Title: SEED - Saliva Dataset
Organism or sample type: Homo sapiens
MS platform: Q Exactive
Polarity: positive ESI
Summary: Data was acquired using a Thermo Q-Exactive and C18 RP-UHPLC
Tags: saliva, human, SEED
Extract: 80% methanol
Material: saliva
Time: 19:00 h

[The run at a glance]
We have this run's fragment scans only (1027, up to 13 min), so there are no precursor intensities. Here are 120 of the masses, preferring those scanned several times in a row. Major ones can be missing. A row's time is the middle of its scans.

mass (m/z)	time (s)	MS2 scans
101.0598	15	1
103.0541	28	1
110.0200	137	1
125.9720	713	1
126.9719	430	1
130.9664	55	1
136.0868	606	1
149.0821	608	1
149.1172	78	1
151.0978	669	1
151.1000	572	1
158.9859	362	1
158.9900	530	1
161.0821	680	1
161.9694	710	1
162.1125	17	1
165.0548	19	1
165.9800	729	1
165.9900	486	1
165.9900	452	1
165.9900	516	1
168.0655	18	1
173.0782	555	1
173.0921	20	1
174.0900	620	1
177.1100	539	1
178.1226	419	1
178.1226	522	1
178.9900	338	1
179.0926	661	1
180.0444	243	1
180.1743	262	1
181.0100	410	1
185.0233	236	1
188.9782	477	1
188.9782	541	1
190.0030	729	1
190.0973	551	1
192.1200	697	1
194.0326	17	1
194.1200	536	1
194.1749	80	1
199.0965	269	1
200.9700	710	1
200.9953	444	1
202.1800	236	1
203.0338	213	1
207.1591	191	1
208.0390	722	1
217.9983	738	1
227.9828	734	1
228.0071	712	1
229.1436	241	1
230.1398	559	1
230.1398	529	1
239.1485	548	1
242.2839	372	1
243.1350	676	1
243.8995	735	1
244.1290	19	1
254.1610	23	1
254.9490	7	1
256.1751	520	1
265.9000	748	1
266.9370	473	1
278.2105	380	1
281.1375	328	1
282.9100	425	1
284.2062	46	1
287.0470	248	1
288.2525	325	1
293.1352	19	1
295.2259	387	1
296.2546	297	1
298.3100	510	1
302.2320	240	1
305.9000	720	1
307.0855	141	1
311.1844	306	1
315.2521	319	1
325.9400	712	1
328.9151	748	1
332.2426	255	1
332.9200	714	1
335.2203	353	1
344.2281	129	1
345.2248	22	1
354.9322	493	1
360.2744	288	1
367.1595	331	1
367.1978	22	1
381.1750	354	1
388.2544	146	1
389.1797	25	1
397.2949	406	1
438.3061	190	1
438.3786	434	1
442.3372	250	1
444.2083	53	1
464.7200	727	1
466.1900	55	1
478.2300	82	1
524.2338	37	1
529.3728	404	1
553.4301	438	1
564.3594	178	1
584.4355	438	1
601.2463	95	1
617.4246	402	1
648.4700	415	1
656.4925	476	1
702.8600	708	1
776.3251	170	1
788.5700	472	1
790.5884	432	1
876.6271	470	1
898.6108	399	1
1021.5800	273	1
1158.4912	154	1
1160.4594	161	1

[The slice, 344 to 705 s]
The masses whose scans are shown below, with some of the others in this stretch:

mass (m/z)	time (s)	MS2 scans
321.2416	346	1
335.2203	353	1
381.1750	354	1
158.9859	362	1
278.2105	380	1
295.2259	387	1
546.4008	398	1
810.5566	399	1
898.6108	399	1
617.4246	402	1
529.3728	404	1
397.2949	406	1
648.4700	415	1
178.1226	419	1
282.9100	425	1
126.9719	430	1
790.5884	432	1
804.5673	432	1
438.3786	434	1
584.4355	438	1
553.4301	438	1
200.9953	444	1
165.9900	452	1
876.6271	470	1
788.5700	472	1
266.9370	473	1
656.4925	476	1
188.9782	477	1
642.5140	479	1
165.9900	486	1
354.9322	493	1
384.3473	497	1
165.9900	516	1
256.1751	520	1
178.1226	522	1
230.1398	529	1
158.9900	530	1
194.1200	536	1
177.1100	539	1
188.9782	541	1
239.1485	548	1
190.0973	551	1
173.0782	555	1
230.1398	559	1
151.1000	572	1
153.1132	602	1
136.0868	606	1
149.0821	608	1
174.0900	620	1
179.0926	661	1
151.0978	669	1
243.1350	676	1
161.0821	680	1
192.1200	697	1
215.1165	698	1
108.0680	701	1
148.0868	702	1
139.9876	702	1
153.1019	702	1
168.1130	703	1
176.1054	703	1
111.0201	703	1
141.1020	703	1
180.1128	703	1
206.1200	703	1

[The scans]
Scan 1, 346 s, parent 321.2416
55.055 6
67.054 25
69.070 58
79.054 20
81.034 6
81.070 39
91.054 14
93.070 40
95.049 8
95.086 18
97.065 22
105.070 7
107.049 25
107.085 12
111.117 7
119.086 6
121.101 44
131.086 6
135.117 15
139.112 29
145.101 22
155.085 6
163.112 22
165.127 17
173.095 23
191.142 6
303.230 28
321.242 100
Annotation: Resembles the [M+H]+ spectrum of FA 18:4 ethyl ester (m/z 305.2475); the precursor differs by +O. Formula C20H32O3, [M+H]+. The scaffold is a hypothesis.

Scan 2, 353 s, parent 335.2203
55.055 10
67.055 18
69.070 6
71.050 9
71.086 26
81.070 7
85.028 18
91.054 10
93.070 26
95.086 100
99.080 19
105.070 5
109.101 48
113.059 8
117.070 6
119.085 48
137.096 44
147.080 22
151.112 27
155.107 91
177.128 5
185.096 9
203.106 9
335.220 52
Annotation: Composition C20H31O4+; not identified further.

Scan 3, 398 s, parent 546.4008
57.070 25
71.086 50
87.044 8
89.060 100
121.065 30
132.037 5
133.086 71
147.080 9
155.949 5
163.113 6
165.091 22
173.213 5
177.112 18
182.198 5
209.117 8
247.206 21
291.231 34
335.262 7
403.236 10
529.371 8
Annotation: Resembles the [M+NH4]+ spectrum of Nonoxynol-9 (CCCCCCCCCc1ccc(OCCOCCOCCOCCOCCOCCOCCOCCOCCO)cc1, m/z 634.4525); the precursor differs by -C4H8O2. Ion C29H56NO8+, neutral C29H52O8. The scaffold is a hypothesis.

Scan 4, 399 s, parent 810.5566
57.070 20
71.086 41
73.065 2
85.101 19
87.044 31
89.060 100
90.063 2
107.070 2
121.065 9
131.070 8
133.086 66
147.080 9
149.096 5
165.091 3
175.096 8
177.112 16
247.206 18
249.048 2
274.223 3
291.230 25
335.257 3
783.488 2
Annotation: C41H80NO14+; most likely C41H76O14 as [M+NH4]+. No structure assigned. Likely class: Phenol ethers.
Possible structures for C41H76O14 [M+NH4]+ (probability): CCCCCCCCCc1ccc(OCCOCCOCCOCCOCCOCCOCCOCCOCCOCCOCCOCCOCCO)cc1 46%; CCCCCCC(C)(C)c1ccc(OCCOCCOCCOCCOCCOCCOCCOCCOCCOCCOCCOCCOCCO)cc1 7%; CCC(C)CCC(CC)c1ccc(OCCOCCOCCOCCOCCOCCOCCOCCOCCOCCOCCOCCOCCO)cc1 5%; CCCCCC(C)(CC)c1ccc(OCCOCCOCCOCCOCCOCCOCCOCCOCCOCCOCCOCCOCCO)cc1 4%; none of these 38%

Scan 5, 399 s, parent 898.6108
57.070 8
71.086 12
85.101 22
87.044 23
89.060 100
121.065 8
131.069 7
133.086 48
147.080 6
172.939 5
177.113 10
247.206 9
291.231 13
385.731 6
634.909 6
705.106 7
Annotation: Tentatively CCCCCCCCCc1ccc(OCCOCCOCCOCCOCCOCCOCCOCCOCCOCCOCCOCCOCCOCCOCCO)cc1 or a related isomer (C45H84O16, [M+NH4]+). Likely class: Phenol ethers.
Possible structures for C45H84O16 [M+NH4]+ (probability): CCCCCCCCCc1ccc(OCCOCCOCCOCCOCCOCCOCCOCCOCCOCCOCCOCCOCCOCCOCCO)cc1 38%; CCCCCCCCCc1ccccc1OCCOCCOCCOCCOCCOCCOCCOCCOCCOCCOCCOCCOCCOCCOCCO 6%; CCC(C)CCC(CC)c1ccc(OCCOCCOCCOCCOCCOCCOCCOCCOCCOCCOCCOCCOCCOCCOCCO)cc1 4%; CCCCCCC(C)(C)c1ccc(OCCOCCOCCOCCOCCOCCOCCOCCOCCOCCOCCOCCOCCOCCOCCO)cc1 4%; CCCCCC(C)(CC)c1ccc(OCCOCCOCCOCCOCCOCCOCCOCCOCCOCCOCCOCCOCCOCCOCCO)cc1 3%; none of these 45%

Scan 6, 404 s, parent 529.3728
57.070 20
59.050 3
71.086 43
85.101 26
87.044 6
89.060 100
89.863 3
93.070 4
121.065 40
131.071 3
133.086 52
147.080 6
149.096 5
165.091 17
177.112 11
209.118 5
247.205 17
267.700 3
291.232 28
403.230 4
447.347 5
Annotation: C29H53O8+; most likely C29H52O8 as [M+H]+. No structure assigned. Likely class: Phenol ethers.
Possible structures for C29H52O8 [M+H]+ (probability): CCCCCCCCCc1ccc(OCCOCCOCCOCCOCCOCCOCCO)cc1 43%; CCCCCCC(C)(C)c1ccc(OCCOCCOCCOCCOCCOCCOCCO)cc1 5%; CCCCCCCCCc1ccccc1OCCOCCOCCOCCOCCOCCOCCO 3%; none of these 49%

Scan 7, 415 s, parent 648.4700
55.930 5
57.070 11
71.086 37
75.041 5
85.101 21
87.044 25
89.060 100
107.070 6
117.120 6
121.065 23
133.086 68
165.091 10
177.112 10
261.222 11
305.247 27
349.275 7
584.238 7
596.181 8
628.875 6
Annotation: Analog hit: Nonoxynol-9 | CCCCCCCCCc1ccc(OCCOCCOCCOCCOCCOCCOCCOCCOCCO)cc1 | [M+NH4]+ | delta +14.0157 | +CH2. Ion C34H66NO10+, neutral C34H62O10. Suggests one more CH2 (methylated form or homolog). The scaffold is a hypothesis.

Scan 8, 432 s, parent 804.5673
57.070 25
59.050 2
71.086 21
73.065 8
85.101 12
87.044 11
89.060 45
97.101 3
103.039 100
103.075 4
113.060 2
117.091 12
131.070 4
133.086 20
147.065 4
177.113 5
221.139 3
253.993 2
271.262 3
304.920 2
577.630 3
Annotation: C39H82NO15+; most likely C39H78O15 as [M+NH4]+. No structure assigned. Likely class: Carboxylic acids and derivatives.
Possible structures for C39H78O15 [M+NH4]+ (probability): CCCCCCCCCCCCCOCCOCCOCCOCCOCCOCCOCCOCCOCCOCCOCCOCCOCC(=O)O 44%; CCCCCCCCCCCCCOC(=O)COCCOCCOCCOCCOCCOCCOCCOCCOCCOCCOCCOCCO (in silico) 3%; CCCCCCCCCCCCOCCOCCOCCOCCOCCOCCOCCOCCOCCOCCOCCOCCOCC(=O)OC 3%; none of these 50%

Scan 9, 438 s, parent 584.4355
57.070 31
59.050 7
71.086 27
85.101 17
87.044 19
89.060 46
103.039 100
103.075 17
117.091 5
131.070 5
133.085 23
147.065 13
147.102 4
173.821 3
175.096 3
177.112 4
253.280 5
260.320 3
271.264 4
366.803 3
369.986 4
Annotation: C29H62NO10+; most likely C29H58O10 as [M+NH4]+. No structure assigned. Likely class: Carboxylic acids and derivatives.
Possible structures for C29H58O10 [M+NH4]+ (probability): CCCCCCCCCCCCCOCCOCCOCCOCCOCCOCCOCCOCC(=O)O 50%; none of these 50%

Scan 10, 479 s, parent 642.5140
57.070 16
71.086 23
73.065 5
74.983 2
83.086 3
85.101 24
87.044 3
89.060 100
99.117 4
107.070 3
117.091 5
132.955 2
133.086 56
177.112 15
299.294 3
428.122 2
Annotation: C33H72NO10+; most likely C33H68O10 as [M+NH4]+. No structure assigned. Likely class: Organooxygen compounds.

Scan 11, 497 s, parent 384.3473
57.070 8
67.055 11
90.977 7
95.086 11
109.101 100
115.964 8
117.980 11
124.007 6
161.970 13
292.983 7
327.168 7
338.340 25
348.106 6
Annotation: Composition C23H46NO3+; not identified further.

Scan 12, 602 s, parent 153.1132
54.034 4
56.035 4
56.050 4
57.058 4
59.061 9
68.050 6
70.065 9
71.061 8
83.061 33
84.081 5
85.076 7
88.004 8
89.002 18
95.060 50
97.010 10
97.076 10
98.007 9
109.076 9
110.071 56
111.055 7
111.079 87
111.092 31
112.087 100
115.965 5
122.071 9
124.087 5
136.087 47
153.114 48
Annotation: Composition C7H13N4+; not identified further.

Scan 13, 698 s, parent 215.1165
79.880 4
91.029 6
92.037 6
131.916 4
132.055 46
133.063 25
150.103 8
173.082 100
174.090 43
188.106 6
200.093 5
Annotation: Small ions: 91.029 C5H3N2+.

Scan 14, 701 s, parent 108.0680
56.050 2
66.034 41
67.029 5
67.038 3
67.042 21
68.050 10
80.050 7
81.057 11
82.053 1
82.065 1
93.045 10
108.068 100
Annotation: Precursor loses HCN to 81.057. Small ions: 93.045 C5H5N2+, 80.050 C5H6N+, 68.050 C4H6N+, 67.029 C3H3N2+, 66.034 C4H4N+.

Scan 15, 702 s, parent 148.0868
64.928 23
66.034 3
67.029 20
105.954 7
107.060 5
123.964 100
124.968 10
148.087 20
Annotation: Tentative composition C8H10N3+. Much of the strong signal is not assigned to this ion.

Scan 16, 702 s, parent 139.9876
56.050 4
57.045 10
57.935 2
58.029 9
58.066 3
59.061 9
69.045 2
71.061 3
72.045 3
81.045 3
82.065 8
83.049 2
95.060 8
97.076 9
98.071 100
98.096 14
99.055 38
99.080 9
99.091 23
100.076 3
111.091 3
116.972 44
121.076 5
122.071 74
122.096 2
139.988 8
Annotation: Unknown.

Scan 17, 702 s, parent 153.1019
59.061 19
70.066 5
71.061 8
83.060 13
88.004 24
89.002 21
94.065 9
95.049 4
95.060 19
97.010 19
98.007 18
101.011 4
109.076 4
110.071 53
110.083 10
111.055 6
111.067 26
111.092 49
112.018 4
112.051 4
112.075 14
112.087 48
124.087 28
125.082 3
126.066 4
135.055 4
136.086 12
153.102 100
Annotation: Precursor loses C2H2O to 111.092, C3H6 to 111.055. Tentative composition C8H13N2O+.

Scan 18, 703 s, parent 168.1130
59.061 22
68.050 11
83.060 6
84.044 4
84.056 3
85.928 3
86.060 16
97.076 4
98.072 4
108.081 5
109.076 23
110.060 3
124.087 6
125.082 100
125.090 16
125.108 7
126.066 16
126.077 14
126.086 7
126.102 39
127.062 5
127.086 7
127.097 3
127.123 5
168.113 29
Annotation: Precursor loses C2H2O to 126.102, C3H6 to 126.066. Composition C8H14N3O+; not identified further.

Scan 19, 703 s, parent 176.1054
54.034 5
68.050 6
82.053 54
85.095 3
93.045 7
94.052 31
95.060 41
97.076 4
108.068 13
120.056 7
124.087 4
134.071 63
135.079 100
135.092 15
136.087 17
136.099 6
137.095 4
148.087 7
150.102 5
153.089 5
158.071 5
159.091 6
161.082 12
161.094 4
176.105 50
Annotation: Small ions: 148.087 C8H10N3+, 136.087 C7H10N3+, 135.092 C8H11N2+, 134.071 C7H8N3+, 120.056 C6H6N3+.

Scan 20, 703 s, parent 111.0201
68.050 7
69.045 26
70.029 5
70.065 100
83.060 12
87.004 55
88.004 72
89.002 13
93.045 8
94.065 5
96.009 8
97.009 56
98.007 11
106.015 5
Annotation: No confident match or formula.

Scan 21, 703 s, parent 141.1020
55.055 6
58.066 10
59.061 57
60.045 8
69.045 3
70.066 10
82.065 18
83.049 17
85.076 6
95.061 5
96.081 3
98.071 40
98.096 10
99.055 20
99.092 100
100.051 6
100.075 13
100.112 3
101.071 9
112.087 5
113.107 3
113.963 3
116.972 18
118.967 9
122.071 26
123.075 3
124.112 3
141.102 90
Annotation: Precursor loses C2H2O to 99.092, C3H6 to 99.055, HNCO to 98.096. C7H13N2O+; most likely C7H12N2O as [M+H]+. No structure assigned.

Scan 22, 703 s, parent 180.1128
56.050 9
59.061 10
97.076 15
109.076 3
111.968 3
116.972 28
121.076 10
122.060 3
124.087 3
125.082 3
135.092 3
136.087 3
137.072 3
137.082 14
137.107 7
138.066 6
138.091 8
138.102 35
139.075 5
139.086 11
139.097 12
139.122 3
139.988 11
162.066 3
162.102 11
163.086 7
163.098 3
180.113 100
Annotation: Precursor loses NH3 to 163.086, H2O to 162.102, C2H2O to 138.102, HNCO to 137.107. Tentative composition C9H14N3O+.

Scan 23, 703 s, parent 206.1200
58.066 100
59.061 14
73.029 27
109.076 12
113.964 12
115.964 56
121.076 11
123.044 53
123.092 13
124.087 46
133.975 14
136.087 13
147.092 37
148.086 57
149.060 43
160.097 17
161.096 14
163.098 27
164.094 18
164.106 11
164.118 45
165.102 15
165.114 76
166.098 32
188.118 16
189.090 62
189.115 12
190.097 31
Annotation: Small ions: 73.029 C3H5O2+, 58.066 C3H8N+.

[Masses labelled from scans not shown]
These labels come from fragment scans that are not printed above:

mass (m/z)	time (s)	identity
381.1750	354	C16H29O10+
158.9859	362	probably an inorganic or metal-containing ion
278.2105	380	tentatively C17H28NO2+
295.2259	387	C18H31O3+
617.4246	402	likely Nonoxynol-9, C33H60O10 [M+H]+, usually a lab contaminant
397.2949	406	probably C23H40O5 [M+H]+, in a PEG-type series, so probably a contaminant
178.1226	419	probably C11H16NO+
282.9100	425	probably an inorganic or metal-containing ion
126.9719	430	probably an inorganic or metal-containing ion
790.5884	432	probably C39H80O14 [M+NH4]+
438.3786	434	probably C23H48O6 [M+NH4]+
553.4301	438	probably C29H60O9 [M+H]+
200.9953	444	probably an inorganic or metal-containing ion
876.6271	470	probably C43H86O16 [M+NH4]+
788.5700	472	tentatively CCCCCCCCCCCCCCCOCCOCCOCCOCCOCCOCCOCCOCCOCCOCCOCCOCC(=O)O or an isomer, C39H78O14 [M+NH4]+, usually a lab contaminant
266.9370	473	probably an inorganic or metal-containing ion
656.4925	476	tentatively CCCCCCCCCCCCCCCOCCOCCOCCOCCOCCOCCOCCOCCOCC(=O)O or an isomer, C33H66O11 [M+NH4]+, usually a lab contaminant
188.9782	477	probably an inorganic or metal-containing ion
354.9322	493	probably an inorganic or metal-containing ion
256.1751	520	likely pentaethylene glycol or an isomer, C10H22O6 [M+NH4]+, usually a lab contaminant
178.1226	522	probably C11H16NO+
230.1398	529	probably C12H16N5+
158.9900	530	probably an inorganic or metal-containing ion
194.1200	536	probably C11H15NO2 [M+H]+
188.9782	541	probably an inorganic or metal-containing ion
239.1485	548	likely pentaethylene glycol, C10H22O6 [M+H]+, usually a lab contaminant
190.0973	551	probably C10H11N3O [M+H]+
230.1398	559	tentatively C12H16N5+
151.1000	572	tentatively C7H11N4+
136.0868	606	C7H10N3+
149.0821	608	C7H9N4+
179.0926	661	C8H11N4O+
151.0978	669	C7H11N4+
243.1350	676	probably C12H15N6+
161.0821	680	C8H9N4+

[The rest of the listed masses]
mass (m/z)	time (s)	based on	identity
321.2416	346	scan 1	probably C20H32O3 [M+H]+
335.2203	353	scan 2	C20H31O4+
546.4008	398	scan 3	probably C29H52O8 [M+NH4]+
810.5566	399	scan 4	probably C41H76O14 [M+NH4]+
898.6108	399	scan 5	tentatively CCCCCCCCCc1ccc(OCCOCCOCCOCCOCCOCCOCCOCCOCCOCCOCCOCCOCCOCCOCCO)cc1 or an isomer, C45H84O16 [M+NH4]+, usually a lab contaminant
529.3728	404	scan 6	probably C29H52O8 [M+H]+, in a PEG-type series, so probably a contaminant
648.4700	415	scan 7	probably C34H62O10 [M+NH4]+
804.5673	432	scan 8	probably C39H78O15 [M+NH4]+, in a PEG-type series, so probably a contaminant
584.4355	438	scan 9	probably C29H58O10 [M+NH4]+, in a PEG-type series, so probably a contaminant
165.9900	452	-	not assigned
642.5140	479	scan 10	probably C33H68O10 [M+NH4]+
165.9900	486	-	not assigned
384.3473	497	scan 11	C23H46NO3+
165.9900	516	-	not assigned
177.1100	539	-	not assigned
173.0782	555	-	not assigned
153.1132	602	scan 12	C7H13N4+
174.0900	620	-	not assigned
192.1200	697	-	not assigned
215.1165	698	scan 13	not assigned
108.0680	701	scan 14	not assigned
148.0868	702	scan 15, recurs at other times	tentatively C8H10N3+ (the spectrum may be mixed) (perhaps background, or a peak's tail)
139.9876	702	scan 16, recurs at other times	not assigned (perhaps background, or a peak's tail)
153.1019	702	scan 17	tentatively C8H13N2O+
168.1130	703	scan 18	probably C8H14N3O+
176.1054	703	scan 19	not assigned
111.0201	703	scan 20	not assigned
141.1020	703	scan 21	probably C7H12N2O [M+H]+
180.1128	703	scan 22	tentatively C9H14N3O+
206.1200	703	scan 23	not assigned